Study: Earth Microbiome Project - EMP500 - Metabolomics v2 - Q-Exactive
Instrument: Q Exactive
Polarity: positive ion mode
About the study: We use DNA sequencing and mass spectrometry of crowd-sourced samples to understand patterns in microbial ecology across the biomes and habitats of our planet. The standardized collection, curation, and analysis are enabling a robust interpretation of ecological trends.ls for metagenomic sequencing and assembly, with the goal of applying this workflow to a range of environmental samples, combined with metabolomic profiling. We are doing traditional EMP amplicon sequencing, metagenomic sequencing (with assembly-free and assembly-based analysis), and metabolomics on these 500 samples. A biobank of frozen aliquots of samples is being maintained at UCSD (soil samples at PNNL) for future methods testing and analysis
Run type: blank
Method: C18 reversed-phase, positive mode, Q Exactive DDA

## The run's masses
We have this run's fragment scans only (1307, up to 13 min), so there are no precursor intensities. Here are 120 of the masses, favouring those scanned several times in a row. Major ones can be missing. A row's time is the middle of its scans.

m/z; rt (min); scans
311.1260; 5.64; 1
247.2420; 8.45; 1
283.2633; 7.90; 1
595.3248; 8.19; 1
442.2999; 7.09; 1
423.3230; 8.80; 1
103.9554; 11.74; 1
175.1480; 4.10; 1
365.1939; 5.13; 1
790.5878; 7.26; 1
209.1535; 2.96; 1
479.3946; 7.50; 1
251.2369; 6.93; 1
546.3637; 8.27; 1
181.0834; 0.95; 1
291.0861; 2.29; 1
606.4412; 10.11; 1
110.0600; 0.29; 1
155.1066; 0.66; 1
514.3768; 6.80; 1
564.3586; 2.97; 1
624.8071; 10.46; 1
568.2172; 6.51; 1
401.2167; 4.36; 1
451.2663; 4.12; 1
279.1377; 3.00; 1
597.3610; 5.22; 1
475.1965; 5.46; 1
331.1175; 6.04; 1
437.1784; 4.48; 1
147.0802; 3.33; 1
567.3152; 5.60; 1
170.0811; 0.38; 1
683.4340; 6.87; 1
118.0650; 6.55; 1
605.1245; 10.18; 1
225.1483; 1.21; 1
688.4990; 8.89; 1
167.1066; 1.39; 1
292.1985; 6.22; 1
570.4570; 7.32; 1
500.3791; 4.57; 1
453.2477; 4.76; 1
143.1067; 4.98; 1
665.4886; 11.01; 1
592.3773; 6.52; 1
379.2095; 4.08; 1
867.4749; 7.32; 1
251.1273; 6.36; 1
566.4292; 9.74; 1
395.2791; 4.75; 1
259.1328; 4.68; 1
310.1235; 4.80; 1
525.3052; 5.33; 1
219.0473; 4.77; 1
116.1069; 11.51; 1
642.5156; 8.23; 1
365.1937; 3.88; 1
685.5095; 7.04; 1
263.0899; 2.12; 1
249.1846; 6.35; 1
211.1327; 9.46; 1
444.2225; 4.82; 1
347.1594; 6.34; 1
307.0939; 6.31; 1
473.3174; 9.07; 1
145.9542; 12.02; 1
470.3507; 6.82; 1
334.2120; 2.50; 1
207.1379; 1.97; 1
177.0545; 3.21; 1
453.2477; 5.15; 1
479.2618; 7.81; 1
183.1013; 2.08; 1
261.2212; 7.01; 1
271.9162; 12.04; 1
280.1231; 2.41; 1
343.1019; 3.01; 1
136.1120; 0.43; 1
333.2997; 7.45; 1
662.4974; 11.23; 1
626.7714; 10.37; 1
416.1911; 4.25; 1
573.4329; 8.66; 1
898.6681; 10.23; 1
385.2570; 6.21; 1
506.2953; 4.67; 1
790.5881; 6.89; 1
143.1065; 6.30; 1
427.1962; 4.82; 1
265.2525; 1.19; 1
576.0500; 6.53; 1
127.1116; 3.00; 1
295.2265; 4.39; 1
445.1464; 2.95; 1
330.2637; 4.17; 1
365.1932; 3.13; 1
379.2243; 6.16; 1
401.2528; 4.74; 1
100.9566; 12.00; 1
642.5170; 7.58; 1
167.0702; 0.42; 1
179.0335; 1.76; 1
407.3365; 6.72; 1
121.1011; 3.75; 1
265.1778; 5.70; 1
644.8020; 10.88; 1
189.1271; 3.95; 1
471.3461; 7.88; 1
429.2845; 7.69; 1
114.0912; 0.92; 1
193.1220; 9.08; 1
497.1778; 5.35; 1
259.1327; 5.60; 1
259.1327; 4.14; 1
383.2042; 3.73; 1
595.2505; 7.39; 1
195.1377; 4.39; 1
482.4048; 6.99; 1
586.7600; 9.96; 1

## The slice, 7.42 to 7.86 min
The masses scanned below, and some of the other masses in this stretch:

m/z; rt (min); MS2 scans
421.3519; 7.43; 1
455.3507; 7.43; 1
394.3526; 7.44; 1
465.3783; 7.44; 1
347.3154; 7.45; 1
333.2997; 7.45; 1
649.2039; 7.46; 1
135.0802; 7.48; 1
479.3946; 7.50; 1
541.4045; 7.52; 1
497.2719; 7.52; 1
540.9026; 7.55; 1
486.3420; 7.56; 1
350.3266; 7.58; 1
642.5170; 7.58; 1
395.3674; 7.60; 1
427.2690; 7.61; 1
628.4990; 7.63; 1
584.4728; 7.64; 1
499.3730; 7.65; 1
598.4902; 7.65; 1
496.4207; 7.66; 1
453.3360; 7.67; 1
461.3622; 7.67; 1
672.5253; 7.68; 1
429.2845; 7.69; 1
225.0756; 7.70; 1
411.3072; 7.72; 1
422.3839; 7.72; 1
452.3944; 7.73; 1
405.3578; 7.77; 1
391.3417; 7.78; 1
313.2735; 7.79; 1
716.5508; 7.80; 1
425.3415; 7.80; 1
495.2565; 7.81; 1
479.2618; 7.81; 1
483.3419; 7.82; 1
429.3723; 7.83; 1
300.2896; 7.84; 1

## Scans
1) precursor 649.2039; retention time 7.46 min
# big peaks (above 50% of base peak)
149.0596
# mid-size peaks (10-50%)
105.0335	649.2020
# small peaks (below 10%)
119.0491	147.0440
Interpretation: Tentative formulas, best first: C36H34NaO10+ 0.64. The first would be C36H34O10 as [M+Na]+. If C36H34NaO10+: peaks explained: 149.0596 C9H9O2+, 147.0440 C9H7O2+, 119.0491 C8H7O+, 105.0335 C7H5O+.

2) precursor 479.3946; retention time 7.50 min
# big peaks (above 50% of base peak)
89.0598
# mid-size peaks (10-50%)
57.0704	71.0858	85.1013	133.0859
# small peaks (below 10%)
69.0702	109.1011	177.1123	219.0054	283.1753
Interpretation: [M+H]+ of C26H54O7; a weak lead is 3,6,9,12,15,18-Hexaoxadotriacontan-1-ol, CCCCCCCCCCCCCCOCCOCCOCCOCCOCCOCCO or something close to it. (p = 0.66). Class: Organooxygen compounds.
Peaks: 57.0704 C4H9+; 69.0702 C5H9+; 71.0858 C5H11+; 85.1013 C6H13+; 109.1011 C8H13+; 283.1753 C12H27O7+

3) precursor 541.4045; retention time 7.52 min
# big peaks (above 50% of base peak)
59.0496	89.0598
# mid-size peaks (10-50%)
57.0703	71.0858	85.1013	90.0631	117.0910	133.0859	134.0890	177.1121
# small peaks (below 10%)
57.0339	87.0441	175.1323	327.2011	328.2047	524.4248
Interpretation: Low-mass fragments fit 133.0859 C6H13O3+, 117.0910 C6H13O2+, 89.0598 C4H9O2+, 87.0441 C4H7O2+, 85.1013 C6H13+, 71.0858 C5H11+, 59.0496 C3H7O+, 57.0703 C4H9+, 57.0339 C3H5O+. Often a marker: 133.0859 (polyethylene glycol unit), 89.0598 (polyethylene glycol unit); isomers are possible.

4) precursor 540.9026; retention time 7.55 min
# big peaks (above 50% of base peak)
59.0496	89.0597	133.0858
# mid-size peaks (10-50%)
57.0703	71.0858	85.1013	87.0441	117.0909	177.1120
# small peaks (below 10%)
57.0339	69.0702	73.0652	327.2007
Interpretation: Low-mass fragments fit 133.0858 C6H13O3+, 117.0909 C6H13O2+, 89.0597 C4H9O2+, 87.0441 C4H7O2+, 85.1013 C6H13+, 71.0858 C5H11+, 59.0496 C3H7O+, 57.0703 C4H9+, 57.0339 C3H5O+. Often a marker: 133.0858 (polyethylene glycol unit), 89.0597 (polyethylene glycol unit); isomers are possible.

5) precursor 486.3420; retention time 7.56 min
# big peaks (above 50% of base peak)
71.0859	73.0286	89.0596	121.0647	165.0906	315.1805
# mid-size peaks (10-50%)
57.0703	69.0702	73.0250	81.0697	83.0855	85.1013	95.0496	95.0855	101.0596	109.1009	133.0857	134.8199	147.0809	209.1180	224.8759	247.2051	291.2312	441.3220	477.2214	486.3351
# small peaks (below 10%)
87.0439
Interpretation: Likely formula C26H44O7 ([M+NH4]+, ion C26H48NO7+). (p = 0.78).
Peaks: 57.0703 C4H9+; 69.0702 C5H9+; 71.0859 C5H11+; 73.0286 C3H5O2+; 81.0697 C6H9+; 83.0855 C6H11+; 85.1013 C6H13+; 87.0439 C4H7O2+; 95.0496 C6H7O+; 95.0855 C7H11+; 101.0596 C5H9O2+; 109.1009 C8H13+; 121.0647 C8H9O+; 147.0809 C10H11O+; 165.0906 C10H13O2+; 209.1180 C12H17O3+; 247.2051 C17H27O+; 291.2312 C19H31O2+; 315.1805 C16H27O6+; 441.3220 C25H45O6+ (loss of CH3NO)

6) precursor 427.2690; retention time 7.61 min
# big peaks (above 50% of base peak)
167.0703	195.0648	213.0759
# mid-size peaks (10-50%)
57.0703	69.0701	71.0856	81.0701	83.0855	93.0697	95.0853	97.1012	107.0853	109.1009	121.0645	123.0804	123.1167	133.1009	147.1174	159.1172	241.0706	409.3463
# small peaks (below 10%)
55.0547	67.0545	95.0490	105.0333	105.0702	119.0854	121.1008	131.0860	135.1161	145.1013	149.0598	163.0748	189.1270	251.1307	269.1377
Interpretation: Tentative composition C23H39O7+. This ion alone may not settle the call. (p = 0.74).
Peaks: 55.0547 C4H7+; 57.0703 C4H9+; 67.0545 C5H7+; 69.0701 C5H9+; 71.0856 C5H11+; 81.0701 C6H9+; 83.0855 C6H11+; 93.0697 C7H9+; 95.0490 C6H7O+; 95.0853 C7H11+; 97.1012 C7H13+; 105.0333 C7H5O+; 105.0702 C8H9+; 107.0853 C8H11+; 109.1009 C8H13+; 119.0854 C9H11+; 121.0645 C8H9O+; 121.1008 C9H13+; 123.0804 C8H11O+; 123.1167 C9H15+; 131.0860 C10H11+; 133.1009 C10H13+; 135.1161 C10H15+; 145.1013 C11H13+; 147.1174 C11H15+; 149.0598 C9H9O2+; 159.1172 C12H15+; 163.0748 C10H11O2+; 167.0703 C9H11O3+; 189.1270 C13H17O+; 195.0648 C10H11O4+; 213.0759 C10H13O5+; 241.0706 C11H13O6+; 269.1377 C14H21O5+

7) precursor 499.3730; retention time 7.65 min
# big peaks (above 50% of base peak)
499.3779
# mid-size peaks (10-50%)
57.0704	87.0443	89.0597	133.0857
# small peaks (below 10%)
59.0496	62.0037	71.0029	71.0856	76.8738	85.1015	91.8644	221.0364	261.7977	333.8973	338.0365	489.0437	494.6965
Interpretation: Low-mass fragments fit 133.0857 C6H13O3+, 89.0597 C4H9O2+, 87.0443 C4H7O2+, 85.1015 C6H13+, 71.0856 C5H11+. Often a marker: 133.0857 (polyethylene glycol unit), 89.0597 (polyethylene glycol unit); isomers are possible.

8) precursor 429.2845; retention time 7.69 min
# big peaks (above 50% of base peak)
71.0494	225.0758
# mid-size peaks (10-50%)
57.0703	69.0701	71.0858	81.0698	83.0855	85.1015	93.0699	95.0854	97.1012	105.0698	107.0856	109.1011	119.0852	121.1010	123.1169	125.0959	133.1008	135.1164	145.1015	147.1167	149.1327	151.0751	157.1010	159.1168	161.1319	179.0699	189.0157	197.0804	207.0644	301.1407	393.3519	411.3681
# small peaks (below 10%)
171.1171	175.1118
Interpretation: Likely formula C23H40O7 ([M+H]+, ion C23H41O7+). A better scan would help confirm this. (p = 0.83).
Peaks: 57.0703 C4H9+; 69.0701 C5H9+; 71.0494 C4H7O+; 71.0858 C5H11+; 81.0698 C6H9+; 83.0855 C6H11+; 85.1015 C6H13+; 93.0699 C7H9+; 95.0854 C7H11+; 97.1012 C7H13+; 105.0698 C8H9+; 107.0856 C8H11+; 109.1011 C8H13+; 119.0852 C9H11+; 121.1010 C9H13+; 123.1169 C9H15+; 125.0959 C8H13O+; 133.1008 C10H13+; 135.1164 C10H15+; 145.1015 C11H13+; 147.1167 C11H15+; 149.1327 C11H17+; 151.0751 C9H11O2+; 157.1010 C12H13+; 159.1168 C12H15+; 161.1319 C12H17+; 171.1171 C13H15+; 175.1118 C12H15O+; 179.0699 C10H11O3+; 197.0804 C10H13O4+; 207.0644 C11H11O4+; 225.0758 C11H13O5+

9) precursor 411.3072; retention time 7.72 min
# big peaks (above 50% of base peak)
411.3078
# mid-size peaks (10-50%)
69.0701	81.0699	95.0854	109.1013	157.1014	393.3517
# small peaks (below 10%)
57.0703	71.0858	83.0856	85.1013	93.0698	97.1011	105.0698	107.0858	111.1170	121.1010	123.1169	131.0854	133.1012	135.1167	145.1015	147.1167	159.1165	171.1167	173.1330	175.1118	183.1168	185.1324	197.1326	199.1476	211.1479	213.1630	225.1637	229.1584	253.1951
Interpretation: Low-mass fragments fit 171.1167 C13H15+, 159.1165 C12H15+, 157.1014 C12H13+, 147.1167 C11H15+, 145.1015 C11H13+, 135.1167 C10H15+, 133.1012 C10H13+, 131.0854 C10H11+, 123.1169 C9H15+, 121.1010 C9H13+, 111.1170 C8H15+, 109.1013 C8H13+, 107.0858 C8H11+, 105.0698 C8H9+, 97.1011 C7H13+, 95.0854 C7H11+, 93.0698 C7H9+, 85.1013 C6H13+, 83.0856 C6H11+, 81.0699 C6H9+, 71.0858 C5H11+, 69.0701 C5H9+, 57.0703 C4H9+.

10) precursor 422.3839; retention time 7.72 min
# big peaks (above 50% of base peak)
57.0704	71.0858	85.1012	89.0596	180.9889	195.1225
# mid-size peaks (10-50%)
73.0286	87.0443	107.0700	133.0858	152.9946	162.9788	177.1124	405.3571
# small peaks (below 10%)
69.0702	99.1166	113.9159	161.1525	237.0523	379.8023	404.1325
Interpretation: [M+NH4]+ of C23H48O5; a weak lead is 2-[2-[2-(2-pentadecoxyethoxy)ethoxy]ethoxy]ethanol, CCCCCCCCCCCCCCCOCCOCCOCCOCCO or something close to it. (p = 0.52). Class: Organooxygen compounds.
Peaks: 57.0704 C4H9+; 69.0702 C5H9+; 71.0858 C5H11+; 73.0286 C3H5O2+; 85.1012 C6H13+; 87.0443 C4H7O2+; 99.1166 C7H15+; 107.0700 C4H11O3+; 195.1225 C8H19O5+; 405.3571 C23H49O5+ (loss of NH3)
Possible structures for C23H48O5 [M+NH4]+ (probability): 2-[2-[2-(2-pentadecoxyethoxy)ethoxy]ethoxy]ethanol, CCCCCCCCCCCCCCCOCCOCCOCCOCCO: 39%; not listed: 61%

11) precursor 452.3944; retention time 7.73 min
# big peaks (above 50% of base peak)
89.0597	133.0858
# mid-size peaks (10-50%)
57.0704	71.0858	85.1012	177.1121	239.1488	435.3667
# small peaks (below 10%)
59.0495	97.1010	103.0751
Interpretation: [M+NH4]+ of C24H50O6; a weak lead is CCCCCCCCCCCCCCOCCOCCOCCOCCOCCO or something close to it. (p = 0.55). Class: Organooxygen compounds.
Peaks: 57.0704 C4H9+; 59.0495 C3H7O+; 71.0858 C5H11+; 85.1012 C6H13+; 97.1010 C7H13+; 103.0751 C5H11O2+; 239.1488 C10H23O6+; 435.3667 C24H51O6+ (loss of NH3)

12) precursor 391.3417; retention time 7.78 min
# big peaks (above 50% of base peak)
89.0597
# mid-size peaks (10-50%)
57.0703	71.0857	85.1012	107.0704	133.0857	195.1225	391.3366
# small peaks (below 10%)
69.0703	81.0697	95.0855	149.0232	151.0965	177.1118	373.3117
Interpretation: [M+H]+ of C22H46O5; a weak lead is 2-[2-[2-(2-tetradecoxyethoxy)ethoxy]ethoxy]ethanol, CCCCCCCCCCCCCCOCCOCCOCCOCCO or something close to it. (p = 0.64). Class: Organooxygen compounds.
Peaks: 57.0703 C4H9+; 69.0703 C5H9+; 71.0857 C5H11+; 81.0697 C6H9+; 85.1012 C6H13+; 95.0855 C7H11+; 107.0704 C4H11O3+; 151.0965 C6H15O4+; 195.1225 C8H19O5+

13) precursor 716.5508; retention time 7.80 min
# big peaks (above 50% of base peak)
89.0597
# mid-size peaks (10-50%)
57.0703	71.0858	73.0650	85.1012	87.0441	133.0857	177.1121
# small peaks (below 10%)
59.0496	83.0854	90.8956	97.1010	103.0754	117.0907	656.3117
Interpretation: [M+NH4]+ of C36H74O12; a weak lead is CCCCCCCCCCCCCCOCCOCCOCCOCCOCCOCCOCCOCCOCCOCCOCCO or something close to it. (p = 0.56). Class: Organooxygen compounds.
Peaks: 57.0703 C4H9+; 59.0496 C3H7O+; 71.0858 C5H11+; 73.0650 C4H9O+; 83.0854 C6H11+; 85.1012 C6H13+; 87.0441 C4H7O2+; 89.0597 C4H9O2+; 97.1010 C7H13+; 103.0754 C5H11O2+; 117.0907 C6H13O2+; 133.0857 C6H13O3+; 177.1121 C8H17O4+

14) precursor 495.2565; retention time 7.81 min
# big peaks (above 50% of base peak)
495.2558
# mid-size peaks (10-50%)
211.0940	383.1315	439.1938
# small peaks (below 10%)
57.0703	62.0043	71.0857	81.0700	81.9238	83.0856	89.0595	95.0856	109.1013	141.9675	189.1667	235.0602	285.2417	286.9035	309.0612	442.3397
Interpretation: Likely formula C24H40O9 ([M+Na]+, ion C24H40NaO9+). (p = 0.86). Class: Carboxylic acids and derivatives. This ion alone may not settle the call.
Peaks: 57.0703 C4H9+; 71.0857 C5H11+; 81.0700 C6H9+; 83.0856 C6H11+; 89.0595 C4H9O2+; 95.0856 C7H11+; 109.1013 C8H13+; 211.0940 C9H16NaO4+; 235.0602 C12H11O5+; 285.2417 C17H33O3+; 383.1315 C16H24NaO9+; 439.1938 C20H32NaO9+ (loss of C4H8); 495.2558 C24H40NaO9+ (precursor)

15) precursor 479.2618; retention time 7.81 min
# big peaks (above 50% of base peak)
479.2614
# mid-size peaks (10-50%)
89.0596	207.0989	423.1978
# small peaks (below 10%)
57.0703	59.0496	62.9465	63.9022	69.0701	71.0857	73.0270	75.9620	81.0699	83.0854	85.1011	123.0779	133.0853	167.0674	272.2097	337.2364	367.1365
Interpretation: [M+Na]+ of C24H40O8; best candidate, uncertain: CC(C)(C)OC(=O)CCOCCOCCOCCOCCOCCOCc1ccccc1. A better scan would help confirm this. (p = 0.53).
Peaks: 57.0703 C4H9+; 59.0496 C3H7O+; 69.0701 C5H9+; 71.0857 C5H11+; 81.0699 C6H9+; 83.0854 C6H11+; 85.1011 C6H13+; 89.0596 C4H9O2+; 123.0779 C6H12NaO+; 133.0853 C6H13O3+; 167.0674 C7H12NaO3+; 207.0989 C10H16NaO3+; 337.2364 C20H33O4+; 367.1365 C16H24NaO8+; 423.1978 C20H32NaO8+ (loss of C4H8); 479.2614 C24H40NaO8+ (precursor)
Possible structures for C24H40O8 [M+Na]+ (probability): CC(C)(C)OC(=O)CCOCCOCCOCCOCCOCCOCc1ccccc1: 53%; not listed: 47%

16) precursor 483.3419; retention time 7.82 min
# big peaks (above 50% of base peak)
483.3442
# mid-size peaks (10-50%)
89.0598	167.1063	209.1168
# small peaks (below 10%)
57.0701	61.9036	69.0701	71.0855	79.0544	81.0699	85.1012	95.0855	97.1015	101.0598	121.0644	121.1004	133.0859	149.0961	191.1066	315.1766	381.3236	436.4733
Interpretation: Tentative composition C26H47N2O6+. The call may need more than this one scan. (p = 0.70).
Peaks: 57.0701 C4H9+; 69.0701 C5H9+; 71.0855 C5H11+; 79.0544 C6H7+; 81.0699 C6H9+; 85.1012 C6H13+; 95.0855 C7H11+; 97.1015 C7H13+; 101.0598 C5H9O2+; 121.0644 C8H9O+; 121.1004 C9H13+; 149.0961 C10H13O+; 167.1063 C10H15O2+; 191.1066 C12H15O2+; 209.1168 C12H17O3+; 483.3442 C26H47N2O6+ (precursor)
Possible structures for C26H43NO6 [M+NH4]+ (probability): glycohyocholic acid, CC(CCC(=O)NCC(=O)O)C1CCC2C3C(O)C(O)C4CC(O)CCC4(C)C3CCC12C: 9%; CC(CCC(=O)NCC(=O)O)C1CCC2C3(O)CCC4CC(O)CCC4(C)C3CC(O)C12C: 5%; glycocholic acid, CC(CCC(=O)NCC(=O)O)C1CCC2C3C(O)CC4CC(O)CCC4(C)C3CC(O)C12C: 4%; not listed: 82%

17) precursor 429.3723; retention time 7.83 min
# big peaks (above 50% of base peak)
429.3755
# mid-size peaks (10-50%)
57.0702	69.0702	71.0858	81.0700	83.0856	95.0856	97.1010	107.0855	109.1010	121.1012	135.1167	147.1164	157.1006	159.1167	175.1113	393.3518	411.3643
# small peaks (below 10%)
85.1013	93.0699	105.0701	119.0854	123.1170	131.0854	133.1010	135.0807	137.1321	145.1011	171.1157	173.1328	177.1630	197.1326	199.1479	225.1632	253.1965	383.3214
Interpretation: Losses from the precursor: 2 H2O to 393.3518. Low-mass fragments fit 173.1328 C13H17+, 159.1167 C12H15+, 157.1006 C12H13+, 147.1164 C11H15+, 145.1011 C11H13+, 137.1321 C10H17+, 135.1167 C10H15+, 135.0807 C9H11O+, 133.1010 C10H13+, 131.0854 C10H11+, 123.1170 C9H15+, 121.1012 C9H13+, 119.0854 C9H11+, 109.1010 C8H13+, 107.0855 C8H11+, 105.0701 C8H9+, 97.1010 C7H13+, 95.0856 C7H11+, 93.0699 C7H9+, 85.1013 C6H13+, 83.0856 C6H11+, 81.0700 C6H9+, 71.0858 C5H11+, 69.0702 C5H9+, 57.0702 C4H9+.

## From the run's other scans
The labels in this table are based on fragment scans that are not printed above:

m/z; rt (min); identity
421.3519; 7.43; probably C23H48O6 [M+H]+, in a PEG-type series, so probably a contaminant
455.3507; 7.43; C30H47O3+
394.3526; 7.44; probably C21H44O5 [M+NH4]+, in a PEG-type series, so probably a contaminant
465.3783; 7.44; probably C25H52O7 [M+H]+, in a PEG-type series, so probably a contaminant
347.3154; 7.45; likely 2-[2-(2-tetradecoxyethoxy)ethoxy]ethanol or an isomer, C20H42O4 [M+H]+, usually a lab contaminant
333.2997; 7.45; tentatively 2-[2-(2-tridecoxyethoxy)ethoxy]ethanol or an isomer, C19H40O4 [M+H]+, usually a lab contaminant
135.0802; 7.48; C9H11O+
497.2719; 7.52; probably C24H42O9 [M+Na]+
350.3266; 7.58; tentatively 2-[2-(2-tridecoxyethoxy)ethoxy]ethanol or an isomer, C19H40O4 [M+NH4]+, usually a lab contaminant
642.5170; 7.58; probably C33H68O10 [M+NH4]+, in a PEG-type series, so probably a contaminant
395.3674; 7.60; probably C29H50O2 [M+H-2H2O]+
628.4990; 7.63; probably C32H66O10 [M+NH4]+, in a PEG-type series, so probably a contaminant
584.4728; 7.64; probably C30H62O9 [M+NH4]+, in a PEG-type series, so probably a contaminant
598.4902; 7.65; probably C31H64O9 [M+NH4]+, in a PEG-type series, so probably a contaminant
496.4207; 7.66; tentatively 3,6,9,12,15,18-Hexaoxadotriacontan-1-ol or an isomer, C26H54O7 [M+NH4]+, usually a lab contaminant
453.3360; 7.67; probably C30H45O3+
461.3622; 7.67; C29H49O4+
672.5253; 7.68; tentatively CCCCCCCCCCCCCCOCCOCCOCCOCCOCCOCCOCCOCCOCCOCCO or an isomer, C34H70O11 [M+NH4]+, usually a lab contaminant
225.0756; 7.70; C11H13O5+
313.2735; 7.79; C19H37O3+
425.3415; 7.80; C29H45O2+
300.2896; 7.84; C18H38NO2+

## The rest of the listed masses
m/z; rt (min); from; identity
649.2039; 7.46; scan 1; not assigned
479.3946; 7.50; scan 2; tentatively 3,6,9,12,15,18-Hexaoxadotriacontan-1-ol or an isomer, C26H54O7 [M+H]+, usually a lab contaminant
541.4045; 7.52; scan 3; not assigned
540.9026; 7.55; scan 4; not assigned
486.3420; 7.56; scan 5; probably C26H44O7 [M+NH4]+
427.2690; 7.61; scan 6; tentatively C23H39O7+
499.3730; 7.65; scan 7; not assigned
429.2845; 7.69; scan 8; probably C23H40O7 [M+H]+
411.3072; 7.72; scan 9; not assigned
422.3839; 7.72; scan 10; tentatively 2-[2-[2-(2-pentadecoxyethoxy)ethoxy]ethoxy]ethanol or an isomer, C23H48O5 [M+NH4]+, usually a lab contaminant
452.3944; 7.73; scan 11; tentatively CCCCCCCCCCCCCCOCCOCCOCCOCCOCCO or an isomer, C24H50O6 [M+NH4]+, usually a lab contaminant
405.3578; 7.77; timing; probably [M+H]+ of the molecule that gives 422.3839 (C23H48O5), usually a lab contaminant
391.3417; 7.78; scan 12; tentatively 2-[2-[2-(2-tetradecoxyethoxy)ethoxy]ethoxy]ethanol or an isomer, C22H46O5 [M+H]+, usually a lab contaminant
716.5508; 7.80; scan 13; tentatively CCCCCCCCCCCCCCOCCOCCOCCOCCOCCOCCOCCOCCOCCOCCOCCO or an isomer, C36H74O12 [M+NH4]+, usually a lab contaminant
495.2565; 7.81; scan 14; probably C24H40O9 [M+Na]+
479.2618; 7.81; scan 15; tentatively CC(C)(C)OC(=O)CCOCCOCCOCCOCCOCCOCc1ccccc1, C24H40O8 [M+Na]+, usually a lab contaminant
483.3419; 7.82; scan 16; tentatively C26H47N2O6+
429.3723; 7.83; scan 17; not assigned

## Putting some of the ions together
- At 7.72 min, 2 masses probably come from one molecule, tentatively 2-[2-[2-(2-pentadecoxyethoxy)ethoxy]ethoxy]ethanol or an isomer (C23H48O5), usually a lab contaminant: 422.3839 [M+NH4]+ and 405.3578 [M+H]+.